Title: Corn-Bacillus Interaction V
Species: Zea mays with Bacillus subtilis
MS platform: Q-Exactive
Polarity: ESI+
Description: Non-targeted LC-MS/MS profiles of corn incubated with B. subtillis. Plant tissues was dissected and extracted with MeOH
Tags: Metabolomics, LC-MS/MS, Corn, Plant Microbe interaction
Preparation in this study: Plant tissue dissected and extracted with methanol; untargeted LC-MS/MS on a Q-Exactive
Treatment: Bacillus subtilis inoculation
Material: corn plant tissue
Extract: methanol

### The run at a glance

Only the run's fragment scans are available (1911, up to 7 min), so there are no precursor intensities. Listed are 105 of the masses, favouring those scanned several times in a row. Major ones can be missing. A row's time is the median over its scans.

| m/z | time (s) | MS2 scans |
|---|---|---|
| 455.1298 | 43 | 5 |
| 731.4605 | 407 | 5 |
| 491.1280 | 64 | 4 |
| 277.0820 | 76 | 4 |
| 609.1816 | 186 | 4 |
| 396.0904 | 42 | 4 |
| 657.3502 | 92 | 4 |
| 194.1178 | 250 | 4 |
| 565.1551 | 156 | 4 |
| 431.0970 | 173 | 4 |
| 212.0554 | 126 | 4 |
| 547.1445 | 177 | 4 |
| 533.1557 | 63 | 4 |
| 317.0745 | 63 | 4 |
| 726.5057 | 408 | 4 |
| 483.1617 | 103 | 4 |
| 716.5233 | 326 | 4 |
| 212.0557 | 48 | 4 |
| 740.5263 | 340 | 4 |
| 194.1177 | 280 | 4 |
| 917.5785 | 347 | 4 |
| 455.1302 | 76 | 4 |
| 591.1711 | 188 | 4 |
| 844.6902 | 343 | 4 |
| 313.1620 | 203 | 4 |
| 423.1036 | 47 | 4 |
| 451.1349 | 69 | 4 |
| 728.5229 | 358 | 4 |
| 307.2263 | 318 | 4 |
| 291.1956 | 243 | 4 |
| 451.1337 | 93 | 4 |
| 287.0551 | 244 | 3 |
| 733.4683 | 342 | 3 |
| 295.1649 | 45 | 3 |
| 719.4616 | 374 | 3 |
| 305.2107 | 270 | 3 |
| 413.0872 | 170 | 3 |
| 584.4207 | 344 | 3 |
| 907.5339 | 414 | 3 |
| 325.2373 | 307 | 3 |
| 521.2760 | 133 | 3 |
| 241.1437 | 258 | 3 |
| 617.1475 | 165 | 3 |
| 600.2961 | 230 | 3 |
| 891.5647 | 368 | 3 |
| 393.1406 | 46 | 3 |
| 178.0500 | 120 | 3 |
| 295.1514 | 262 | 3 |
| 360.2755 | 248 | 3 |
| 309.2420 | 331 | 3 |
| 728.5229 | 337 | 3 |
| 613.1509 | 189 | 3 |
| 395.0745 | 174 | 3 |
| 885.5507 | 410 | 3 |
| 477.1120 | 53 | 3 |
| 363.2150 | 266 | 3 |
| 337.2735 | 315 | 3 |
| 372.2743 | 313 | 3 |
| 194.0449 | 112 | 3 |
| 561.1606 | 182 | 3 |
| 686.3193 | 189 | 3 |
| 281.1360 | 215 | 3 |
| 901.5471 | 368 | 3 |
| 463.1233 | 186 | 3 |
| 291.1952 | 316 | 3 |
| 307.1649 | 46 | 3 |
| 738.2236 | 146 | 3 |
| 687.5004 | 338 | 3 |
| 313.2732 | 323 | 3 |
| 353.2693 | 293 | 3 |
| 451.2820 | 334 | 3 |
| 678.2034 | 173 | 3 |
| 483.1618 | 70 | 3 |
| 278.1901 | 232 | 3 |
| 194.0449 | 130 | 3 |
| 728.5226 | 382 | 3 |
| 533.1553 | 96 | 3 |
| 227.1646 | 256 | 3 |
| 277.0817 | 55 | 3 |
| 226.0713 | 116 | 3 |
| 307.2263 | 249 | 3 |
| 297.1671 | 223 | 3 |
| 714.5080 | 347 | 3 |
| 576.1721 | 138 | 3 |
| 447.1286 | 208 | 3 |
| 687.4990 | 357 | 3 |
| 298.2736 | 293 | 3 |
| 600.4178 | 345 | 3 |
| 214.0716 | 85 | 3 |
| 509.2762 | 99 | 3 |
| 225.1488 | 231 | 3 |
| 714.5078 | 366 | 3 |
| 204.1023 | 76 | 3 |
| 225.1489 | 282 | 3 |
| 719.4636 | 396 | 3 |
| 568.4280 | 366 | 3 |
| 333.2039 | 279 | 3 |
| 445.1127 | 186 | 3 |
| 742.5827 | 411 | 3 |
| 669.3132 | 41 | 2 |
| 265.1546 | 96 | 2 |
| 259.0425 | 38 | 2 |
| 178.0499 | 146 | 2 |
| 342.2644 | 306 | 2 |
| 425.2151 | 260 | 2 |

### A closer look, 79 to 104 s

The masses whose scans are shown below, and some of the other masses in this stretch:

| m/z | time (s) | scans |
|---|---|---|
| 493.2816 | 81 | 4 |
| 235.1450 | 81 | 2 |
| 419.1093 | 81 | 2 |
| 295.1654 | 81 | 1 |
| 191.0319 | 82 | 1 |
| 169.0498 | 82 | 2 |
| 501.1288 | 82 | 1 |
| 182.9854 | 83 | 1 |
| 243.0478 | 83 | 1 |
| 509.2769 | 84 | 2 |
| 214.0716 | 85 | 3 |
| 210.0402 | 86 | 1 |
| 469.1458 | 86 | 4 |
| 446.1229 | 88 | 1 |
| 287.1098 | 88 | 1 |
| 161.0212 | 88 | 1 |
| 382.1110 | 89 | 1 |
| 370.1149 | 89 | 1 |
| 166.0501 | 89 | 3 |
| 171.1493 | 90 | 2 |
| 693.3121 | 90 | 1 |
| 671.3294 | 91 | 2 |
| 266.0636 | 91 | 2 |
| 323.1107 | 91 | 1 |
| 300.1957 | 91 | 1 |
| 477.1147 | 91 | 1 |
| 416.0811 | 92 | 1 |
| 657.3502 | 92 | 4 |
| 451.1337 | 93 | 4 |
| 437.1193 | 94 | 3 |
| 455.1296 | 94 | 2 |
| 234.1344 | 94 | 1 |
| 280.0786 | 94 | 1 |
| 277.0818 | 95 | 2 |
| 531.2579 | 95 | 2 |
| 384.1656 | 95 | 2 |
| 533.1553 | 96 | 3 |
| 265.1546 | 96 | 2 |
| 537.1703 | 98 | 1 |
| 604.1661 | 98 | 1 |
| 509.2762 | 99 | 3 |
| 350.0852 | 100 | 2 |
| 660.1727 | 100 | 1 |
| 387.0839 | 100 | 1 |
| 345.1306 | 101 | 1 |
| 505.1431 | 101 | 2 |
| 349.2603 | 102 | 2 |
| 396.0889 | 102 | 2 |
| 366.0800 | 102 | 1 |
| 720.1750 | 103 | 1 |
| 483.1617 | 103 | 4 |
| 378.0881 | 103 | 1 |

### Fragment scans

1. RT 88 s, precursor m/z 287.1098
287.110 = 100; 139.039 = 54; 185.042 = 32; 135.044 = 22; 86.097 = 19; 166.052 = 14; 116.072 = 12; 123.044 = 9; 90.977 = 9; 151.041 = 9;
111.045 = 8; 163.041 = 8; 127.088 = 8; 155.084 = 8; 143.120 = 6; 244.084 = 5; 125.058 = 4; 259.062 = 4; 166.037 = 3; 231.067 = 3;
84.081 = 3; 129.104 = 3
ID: By mass alone: 123.044 C7H7O2+, 86.097 C5H12N+, 84.081 C5H10N+. Often a marker: 86.097 (leucine or isoleucine immonium); isomers are possible. No confident formula. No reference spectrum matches.

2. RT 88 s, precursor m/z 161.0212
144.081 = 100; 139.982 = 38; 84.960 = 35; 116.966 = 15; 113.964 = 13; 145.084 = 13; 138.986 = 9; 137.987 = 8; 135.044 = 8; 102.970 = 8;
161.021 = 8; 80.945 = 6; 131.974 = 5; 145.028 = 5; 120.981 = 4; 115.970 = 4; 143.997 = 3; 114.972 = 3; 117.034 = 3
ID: Likely inorganic or metal-containing ion. Estimated probability 0.80.

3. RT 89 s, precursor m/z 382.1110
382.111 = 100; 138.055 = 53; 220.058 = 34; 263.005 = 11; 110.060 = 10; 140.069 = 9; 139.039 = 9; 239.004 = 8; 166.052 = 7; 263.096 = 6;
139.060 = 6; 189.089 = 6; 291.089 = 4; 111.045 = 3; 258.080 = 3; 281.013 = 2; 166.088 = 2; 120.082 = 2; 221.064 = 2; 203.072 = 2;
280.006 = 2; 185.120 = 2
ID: Mass differences fit C6H10O5 to 220.058. By mass alone: 139.039 C7H7O3+, 138.055 C7H8NO2+, 111.045 C6H7O2+, 110.060 C6H8NO+. No confident formula. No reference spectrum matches.

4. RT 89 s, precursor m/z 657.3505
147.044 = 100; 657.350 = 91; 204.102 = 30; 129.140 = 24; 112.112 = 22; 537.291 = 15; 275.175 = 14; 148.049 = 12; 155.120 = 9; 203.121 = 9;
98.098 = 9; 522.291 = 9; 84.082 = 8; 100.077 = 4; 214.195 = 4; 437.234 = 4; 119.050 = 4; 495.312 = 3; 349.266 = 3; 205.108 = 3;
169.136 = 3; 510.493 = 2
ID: Tentative composition C34H49N4O9+. Estimated probability 0.74.
Structure candidates for C34H48N4O9 [M+H]+, most likely first:
O=C1CC(c2ccc(O)cc2)NCCCNCCCCN(C(=O)C=Cc2ccc(OC3OC(CO)C(O)C(O)C3O)cc2)CCCN1 (in silico) 11%
O=C1CC(c2ccc(OC3OC(CO)C(O)C(O)C3O)cc2)NCCCNCCCCN(C(=O)C=Cc2ccc(O)cc2)CCCN1 (in silico) 3%
other 86%
Peak assignments:
657.350 C34H49N4O9+ (precursor)
537.291 C26H41N4O8+
275.175 C16H23N2O2+
204.102 C12H14NO2+
147.044 C9H7O2+
112.112 C7H14N+
84.082 C5H10N+

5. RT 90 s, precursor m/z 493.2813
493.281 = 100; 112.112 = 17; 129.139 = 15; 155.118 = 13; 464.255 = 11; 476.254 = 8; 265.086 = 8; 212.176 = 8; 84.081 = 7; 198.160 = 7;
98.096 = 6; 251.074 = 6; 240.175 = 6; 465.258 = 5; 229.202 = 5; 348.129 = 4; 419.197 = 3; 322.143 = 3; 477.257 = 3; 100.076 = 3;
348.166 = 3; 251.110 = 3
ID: Tentatively O=C1C2c3cc(ccc3OC2c2ccc(O)cc2)C2CC(O)=NCCCN1CCCCNCCCN2 or a related isomer (C28H36N4O4, [M+H]+). Estimated probability 0.52.
Structure candidates for C28H36N4O4 [M+H]+, most likely first:
O=C1C2c3cc(ccc3OC2c2ccc(O)cc2)C2CC(O)=NCCCN1CCCCNCCCN2 42%
O=C1CC2NCCCNCCCCN(CCCN1)C(=O)C1c3c(cccc32)OC1c1ccc(O)cc1 13%
O=C1CC2NCCCNCCCCN(CCCN1)C(=O)C=Cc1ccc(O)c(c1)Oc1ccc2cc1 6%
other 39%
Peak assignments:
493.281 C28H37N4O4+ (precursor)
476.254 C28H34N3O4+ (NH3 lost)
464.255 C27H34N3O4+ (CH3N lost)
419.197 C25H27N2O4+ (C3H10N2 lost)
322.143 C20H20NO3+
265.086 C17H13O3+
240.175 C17H22N+
229.202 C11H25N4O+
212.176 C11H22N3O+
198.160 C10H20N3O+
155.118 C8H15N2O+
129.139 C7H17N2+
112.112 C7H14N+
100.076 C5H10NO+
98.096 C6H12N+
84.081 C5H10N+

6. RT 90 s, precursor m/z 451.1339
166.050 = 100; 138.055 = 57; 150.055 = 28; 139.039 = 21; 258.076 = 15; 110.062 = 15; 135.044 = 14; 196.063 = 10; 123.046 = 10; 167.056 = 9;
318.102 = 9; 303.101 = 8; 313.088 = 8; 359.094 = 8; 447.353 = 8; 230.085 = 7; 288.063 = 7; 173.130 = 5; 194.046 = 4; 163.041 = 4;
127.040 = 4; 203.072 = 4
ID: Likely formula C10H11NO5 ([2M+H]+, ion C20H23N2O10+). Another ion of the same compound would help confirm this. Estimated probability 0.73.
Peak assignments:
313.088 C9H17N2O10+
258.076 C14H12NO4+
196.063 C12H8N2O+•
166.050 C8H8NO3+
150.055 C8H8NO2+
139.039 C7H7O3+
138.055 C7H8NO2+
135.044 C8H7O2+
127.040 C6H7O3+

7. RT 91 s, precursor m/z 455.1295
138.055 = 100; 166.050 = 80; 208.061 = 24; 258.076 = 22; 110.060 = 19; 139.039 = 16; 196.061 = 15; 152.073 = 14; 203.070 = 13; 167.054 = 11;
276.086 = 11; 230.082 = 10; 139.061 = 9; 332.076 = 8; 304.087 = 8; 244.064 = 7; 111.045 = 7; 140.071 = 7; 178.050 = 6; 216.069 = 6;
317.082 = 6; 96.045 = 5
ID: By mass alone: 140.071 C7H10NO2+, 139.039 C7H7O3+, 138.055 C7H8NO2+, 110.060 C6H8NO+. No confident formula. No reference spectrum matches.

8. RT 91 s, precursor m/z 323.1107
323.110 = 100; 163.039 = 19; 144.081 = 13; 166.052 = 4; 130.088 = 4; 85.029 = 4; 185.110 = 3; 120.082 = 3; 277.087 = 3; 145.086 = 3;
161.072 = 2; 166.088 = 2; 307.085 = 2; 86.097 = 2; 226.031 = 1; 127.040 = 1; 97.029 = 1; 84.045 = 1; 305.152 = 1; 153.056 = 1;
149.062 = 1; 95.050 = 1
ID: By mass alone: 144.081 C10H10N+, 95.050 C6H7O+, 86.097 C5H12N+, 84.045 C4H6NO+. No confident formula. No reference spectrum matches.

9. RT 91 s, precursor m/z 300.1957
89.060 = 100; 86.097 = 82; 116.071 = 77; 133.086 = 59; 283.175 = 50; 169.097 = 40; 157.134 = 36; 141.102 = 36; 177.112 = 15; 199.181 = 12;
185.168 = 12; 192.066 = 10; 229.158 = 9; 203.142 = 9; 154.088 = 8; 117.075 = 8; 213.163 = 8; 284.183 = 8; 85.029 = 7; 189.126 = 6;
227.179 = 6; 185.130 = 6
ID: By mass alone: 116.071 C5H10NO2+, 89.060 C4H9O2+, 86.097 C5H12N+, 85.029 C4H5O2+. Often a marker: 89.060 (polyethylene glycol unit), 86.097 (leucine or isoleucine immonium); isomers are possible. No confident formula. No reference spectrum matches.

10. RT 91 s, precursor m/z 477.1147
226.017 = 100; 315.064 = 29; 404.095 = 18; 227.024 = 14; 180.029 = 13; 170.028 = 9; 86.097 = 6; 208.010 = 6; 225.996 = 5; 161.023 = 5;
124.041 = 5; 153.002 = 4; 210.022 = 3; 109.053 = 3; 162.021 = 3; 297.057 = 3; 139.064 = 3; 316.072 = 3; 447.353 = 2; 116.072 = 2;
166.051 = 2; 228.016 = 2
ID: Likely formula C18H24N2O11S ([M+H]+, ion C18H25N2O11S+). Estimated probability 0.72.
Peak assignments:
315.064 C12H15N2O6S+
226.017 C9H8NO4S+
208.010 C5H6NO8+
180.029 C8H6NO4+
170.028 C7H8NO2S+
161.023 C9H5O3+
86.097 C5H12N+

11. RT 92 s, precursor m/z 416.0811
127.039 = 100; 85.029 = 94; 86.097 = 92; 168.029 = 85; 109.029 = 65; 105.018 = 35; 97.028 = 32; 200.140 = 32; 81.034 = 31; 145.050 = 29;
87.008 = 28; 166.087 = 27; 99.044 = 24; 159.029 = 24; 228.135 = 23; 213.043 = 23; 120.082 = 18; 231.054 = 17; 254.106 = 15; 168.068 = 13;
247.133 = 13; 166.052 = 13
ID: Likely formula C16H17NO12 ([M+H]+, ion C16H18NO12+). Estimated probability 0.77.
Peak assignments:
231.054 C12H9NO4+•
213.043 C12H7NO3+•
168.029 C7H6NO4+
166.087 C9H12NO2+
159.029 C6H7O5+
145.050 C6H9O4+
127.039 C6H7O3+
109.029 C6H5O2+
105.018 C3H5O4+
99.044 C5H7O2+
97.028 C5H5O2+
87.008 C3H3O3+
86.097 C5H12N+
85.029 C4H5O2+
81.034 C5H5O+

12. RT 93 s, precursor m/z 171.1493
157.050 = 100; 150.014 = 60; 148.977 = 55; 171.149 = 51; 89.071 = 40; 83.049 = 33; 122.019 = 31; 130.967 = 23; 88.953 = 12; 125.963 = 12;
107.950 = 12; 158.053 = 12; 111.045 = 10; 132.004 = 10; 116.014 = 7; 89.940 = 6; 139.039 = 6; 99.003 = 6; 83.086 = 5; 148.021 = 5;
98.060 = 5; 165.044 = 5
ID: Tentative composition C9H19N2O+. Possibly formed in the source. Some main peaks are unassigned, so the spectrum may be mixed.

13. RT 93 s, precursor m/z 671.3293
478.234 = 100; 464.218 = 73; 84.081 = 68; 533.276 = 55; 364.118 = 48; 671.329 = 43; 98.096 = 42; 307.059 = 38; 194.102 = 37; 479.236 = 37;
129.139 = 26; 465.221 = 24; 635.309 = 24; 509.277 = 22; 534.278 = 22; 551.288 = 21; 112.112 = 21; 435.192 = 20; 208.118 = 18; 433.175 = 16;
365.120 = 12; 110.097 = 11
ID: Mass differences fit 2 H2O to 635.309, C6H10O5 to 509.277. By mass alone: 129.139 C7H17N2+, 112.112 C7H14N+, 110.097 C7H12N+, 98.096 C6H12N+, 84.081 C5H10N+. Often a marker: 84.081 (lysine or pipecolate immonium); isomers are possible. No confident formula. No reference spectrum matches.

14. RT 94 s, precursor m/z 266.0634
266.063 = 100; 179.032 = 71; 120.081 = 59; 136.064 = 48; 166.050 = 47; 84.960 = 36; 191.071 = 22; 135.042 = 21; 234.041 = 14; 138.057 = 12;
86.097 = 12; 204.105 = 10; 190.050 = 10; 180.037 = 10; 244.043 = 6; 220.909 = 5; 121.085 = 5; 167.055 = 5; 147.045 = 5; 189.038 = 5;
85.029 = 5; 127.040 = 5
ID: By mass alone: 85.029 C4H5O2+. No confident formula. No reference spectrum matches.

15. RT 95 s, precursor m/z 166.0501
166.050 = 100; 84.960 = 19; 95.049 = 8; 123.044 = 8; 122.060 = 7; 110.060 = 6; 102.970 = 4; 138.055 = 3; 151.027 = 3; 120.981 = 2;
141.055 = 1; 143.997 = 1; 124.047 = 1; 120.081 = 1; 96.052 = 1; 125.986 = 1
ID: The ion is C8H8NO3+. Possibly formed in the source. Estimated probability 0.98.
Peak assignments:
166.050 C8H8NO3+ (precursor)
151.027 C7H5NO3+•
138.055 C7H8NO2+ (CO lost)
123.044 C7H7O2+ (HNCO lost)
122.060 C7H8NO+ (CO2 lost)
110.060 C6H8NO+ (C2O2 lost)
95.049 C6H7O+ (C2HNO2 lost)

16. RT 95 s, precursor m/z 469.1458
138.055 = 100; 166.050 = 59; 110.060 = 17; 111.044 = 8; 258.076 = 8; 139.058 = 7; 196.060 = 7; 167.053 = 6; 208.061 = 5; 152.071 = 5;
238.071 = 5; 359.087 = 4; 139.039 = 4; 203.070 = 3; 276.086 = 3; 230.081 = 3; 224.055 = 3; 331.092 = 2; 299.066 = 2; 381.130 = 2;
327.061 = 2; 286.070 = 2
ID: Likely metal adduct ion. Estimated probability 0.52.

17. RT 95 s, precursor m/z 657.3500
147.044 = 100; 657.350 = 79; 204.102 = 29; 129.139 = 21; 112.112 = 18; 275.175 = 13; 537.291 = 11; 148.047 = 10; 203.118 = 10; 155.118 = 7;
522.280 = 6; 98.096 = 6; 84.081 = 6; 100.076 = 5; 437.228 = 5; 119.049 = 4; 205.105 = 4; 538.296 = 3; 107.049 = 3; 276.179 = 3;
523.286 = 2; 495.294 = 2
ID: Tentative composition C34H49N4O9+. Estimated probability 0.74.
Structure candidates for C34H48N4O9 [M+H]+, most likely first:
O=C1CC(c2ccc(O)cc2)NCCCNCCCCN(C(=O)C=Cc2ccc(OC3OC(CO)C(O)C(O)C3O)cc2)CCCN1 (in silico) 11%
O=C1CC(c2ccc(OC3OC(CO)C(O)C(O)C3O)cc2)NCCCNCCCCN(C(=O)C=Cc2ccc(O)cc2)CCCN1 (in silico) 3%
other 86%
Peak assignments:
657.350 C34H49N4O9+ (precursor)
537.291 C26H41N4O8+
522.280 C26H40N3O8+
437.228 C22H33N2O7+
275.175 C16H23N2O2+
204.102 C12H14NO2+
203.118 C12H15N2O+
155.118 C8H15N2O+
147.044 C9H7O2+
129.139 C7H17N2+
119.049 C8H7O+
112.112 C7H14N+
100.076 C5H10NO+
98.096 C6H12N+
84.081 C5H10N+

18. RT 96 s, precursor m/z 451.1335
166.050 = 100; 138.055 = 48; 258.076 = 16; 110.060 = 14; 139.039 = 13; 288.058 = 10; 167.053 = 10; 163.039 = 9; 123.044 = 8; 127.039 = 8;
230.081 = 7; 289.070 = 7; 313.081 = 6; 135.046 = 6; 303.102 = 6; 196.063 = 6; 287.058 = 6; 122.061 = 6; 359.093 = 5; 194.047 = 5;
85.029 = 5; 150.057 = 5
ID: [2M+H]+ of C10H11NO5; best candidate, uncertain: HDMBOA, COc1ccc2c(c1)OC(O)C(=O)N2OC. Another ion of the same compound would help confirm this. Estimated probability 0.51.
Peak assignments:
313.081 C16H13N2O5+
289.070 C15H13O6+
288.058 C10H12N2O8+•
258.076 C14H12NO4+
230.081 C13H12NO3+
166.050 C8H8NO3+
163.039 C9H7O3+
139.039 C7H7O3+
138.055 C7H8NO2+
127.039 C6H7O3+
123.044 C7H7O2+
110.060 C6H8NO+
85.029 C4H5O2+

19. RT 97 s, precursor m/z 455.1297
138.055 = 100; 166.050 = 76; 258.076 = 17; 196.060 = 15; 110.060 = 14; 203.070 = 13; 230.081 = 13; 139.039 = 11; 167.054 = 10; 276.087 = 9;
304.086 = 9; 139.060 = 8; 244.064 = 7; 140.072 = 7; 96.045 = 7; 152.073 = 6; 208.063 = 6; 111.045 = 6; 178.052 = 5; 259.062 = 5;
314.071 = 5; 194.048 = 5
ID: By mass alone: 139.039 C7H7O3+, 138.055 C7H8NO2+, 110.060 C6H8NO+. No confident formula. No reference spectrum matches.

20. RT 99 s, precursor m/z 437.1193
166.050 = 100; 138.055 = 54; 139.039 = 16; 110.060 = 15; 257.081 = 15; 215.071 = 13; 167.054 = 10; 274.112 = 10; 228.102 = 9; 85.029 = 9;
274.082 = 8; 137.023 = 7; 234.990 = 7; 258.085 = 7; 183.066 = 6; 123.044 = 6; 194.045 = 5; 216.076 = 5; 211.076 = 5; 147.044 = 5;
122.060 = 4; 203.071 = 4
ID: By mass alone: 139.039 C7H7O3+, 138.055 C7H8NO2+, 123.044 C7H7O2+, 110.060 C6H8NO+, 85.029 C4H5O2+. No confident formula. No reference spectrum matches.

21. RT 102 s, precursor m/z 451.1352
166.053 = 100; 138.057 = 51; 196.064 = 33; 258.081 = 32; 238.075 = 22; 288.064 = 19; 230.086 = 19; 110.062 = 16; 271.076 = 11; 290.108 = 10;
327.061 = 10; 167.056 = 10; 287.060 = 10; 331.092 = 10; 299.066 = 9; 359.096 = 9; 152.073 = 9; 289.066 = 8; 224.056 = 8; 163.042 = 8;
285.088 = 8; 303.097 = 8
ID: Likely formula C10H11NO5 ([2M+H]+, ion C20H23N2O10+). Another ion of the same compound would help confirm this. Estimated probability 0.73.
Peak assignments:
331.092 C16H15N2O6+
303.097 C15H15N2O5+
299.066 C15H11N2O5+
288.064 C15H12O6+•
285.088 C15H13N2O4+
224.056 C10H10NO5+
196.064 C12H8N2O+•
166.053 C11H6N2+•

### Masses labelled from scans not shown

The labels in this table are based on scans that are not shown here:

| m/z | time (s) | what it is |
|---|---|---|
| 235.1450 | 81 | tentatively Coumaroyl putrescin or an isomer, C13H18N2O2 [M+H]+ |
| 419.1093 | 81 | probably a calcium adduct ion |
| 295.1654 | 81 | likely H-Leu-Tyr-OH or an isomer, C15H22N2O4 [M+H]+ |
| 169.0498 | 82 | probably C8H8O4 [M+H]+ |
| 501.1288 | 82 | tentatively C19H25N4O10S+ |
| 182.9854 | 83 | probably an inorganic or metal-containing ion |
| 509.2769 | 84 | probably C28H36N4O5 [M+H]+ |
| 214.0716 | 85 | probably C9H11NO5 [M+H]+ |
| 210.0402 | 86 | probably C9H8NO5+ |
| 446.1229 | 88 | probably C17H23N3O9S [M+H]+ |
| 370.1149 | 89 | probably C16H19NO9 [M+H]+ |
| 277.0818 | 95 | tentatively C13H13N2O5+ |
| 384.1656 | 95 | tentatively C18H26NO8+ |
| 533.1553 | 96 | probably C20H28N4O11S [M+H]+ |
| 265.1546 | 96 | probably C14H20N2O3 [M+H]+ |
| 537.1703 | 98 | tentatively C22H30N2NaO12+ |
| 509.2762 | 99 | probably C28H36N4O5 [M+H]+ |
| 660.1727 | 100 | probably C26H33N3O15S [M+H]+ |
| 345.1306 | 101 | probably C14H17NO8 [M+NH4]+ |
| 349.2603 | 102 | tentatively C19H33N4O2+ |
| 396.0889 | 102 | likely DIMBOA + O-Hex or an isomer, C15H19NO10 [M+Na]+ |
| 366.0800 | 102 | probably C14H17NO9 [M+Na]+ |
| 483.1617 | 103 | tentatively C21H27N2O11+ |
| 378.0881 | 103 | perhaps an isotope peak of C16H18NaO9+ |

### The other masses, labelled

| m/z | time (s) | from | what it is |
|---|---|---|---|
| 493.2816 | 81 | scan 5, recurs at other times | tentatively O=C1C2c3cc(ccc3OC2c2ccc(O)cc2)C2CC(O)=NCCCN1CCCCNCCCN2 or an isomer, C28H36N4O4 [M+H]+ (perhaps background, or a peak's tail) |
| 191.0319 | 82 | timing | probably [M+Na]+ of the molecule that gives 169.0498 (C8H8O4) |
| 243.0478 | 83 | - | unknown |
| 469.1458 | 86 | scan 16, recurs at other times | probably a metal adduct ion (perhaps background, or a peak's tail) |
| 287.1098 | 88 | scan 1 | unknown |
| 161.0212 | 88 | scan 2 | probably an inorganic or metal-containing ion |
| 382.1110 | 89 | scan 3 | unknown |
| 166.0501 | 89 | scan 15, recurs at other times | probably C8H8NO3+ (perhaps background, or a peak's tail) |
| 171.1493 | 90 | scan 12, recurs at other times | tentatively C9H19N2O+ (the spectrum may be mixed) (perhaps background, or a peak's tail) |
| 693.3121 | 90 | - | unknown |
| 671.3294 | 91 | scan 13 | unknown |
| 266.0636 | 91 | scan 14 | unknown |
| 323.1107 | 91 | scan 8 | unknown |
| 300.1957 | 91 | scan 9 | unknown |
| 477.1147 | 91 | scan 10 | probably C18H24N2O11S [M+H]+ |
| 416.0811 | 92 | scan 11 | probably C16H17NO12 [M+H]+ |
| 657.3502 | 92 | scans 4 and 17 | tentatively C34H49N4O9+ |
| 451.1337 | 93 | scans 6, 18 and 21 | tentatively HDMBOA, C10H11NO5 [2M+H]+ |
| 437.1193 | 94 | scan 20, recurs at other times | unknown (perhaps background, or a peak's tail) |
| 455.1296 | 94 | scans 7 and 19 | unknown |
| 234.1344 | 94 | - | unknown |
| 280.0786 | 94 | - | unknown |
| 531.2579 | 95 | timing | probably [M+Na]+ of the molecule that gives 509.2762 (C28H36N4O5) |
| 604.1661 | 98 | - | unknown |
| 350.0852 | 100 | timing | probably [M+Na]+ of the molecule that gives 345.1306 (C14H17NO8) |
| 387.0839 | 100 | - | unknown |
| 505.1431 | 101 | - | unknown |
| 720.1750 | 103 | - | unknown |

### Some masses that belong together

- At 82 s, 2 masses probably come from one molecule, C8H8O4: 169.0498 [M+H]+ and 191.0319 [M+Na]+.
- At 99 s, 2 masses probably come from one molecule, C28H36N4O5: 509.2762 [M+H]+ and 531.2579 [M+Na]+.
- At 101 s, 2 masses probably come from one molecule, C14H17NO8: 345.1306 [M+NH4]+ and 350.0852 [M+Na]+.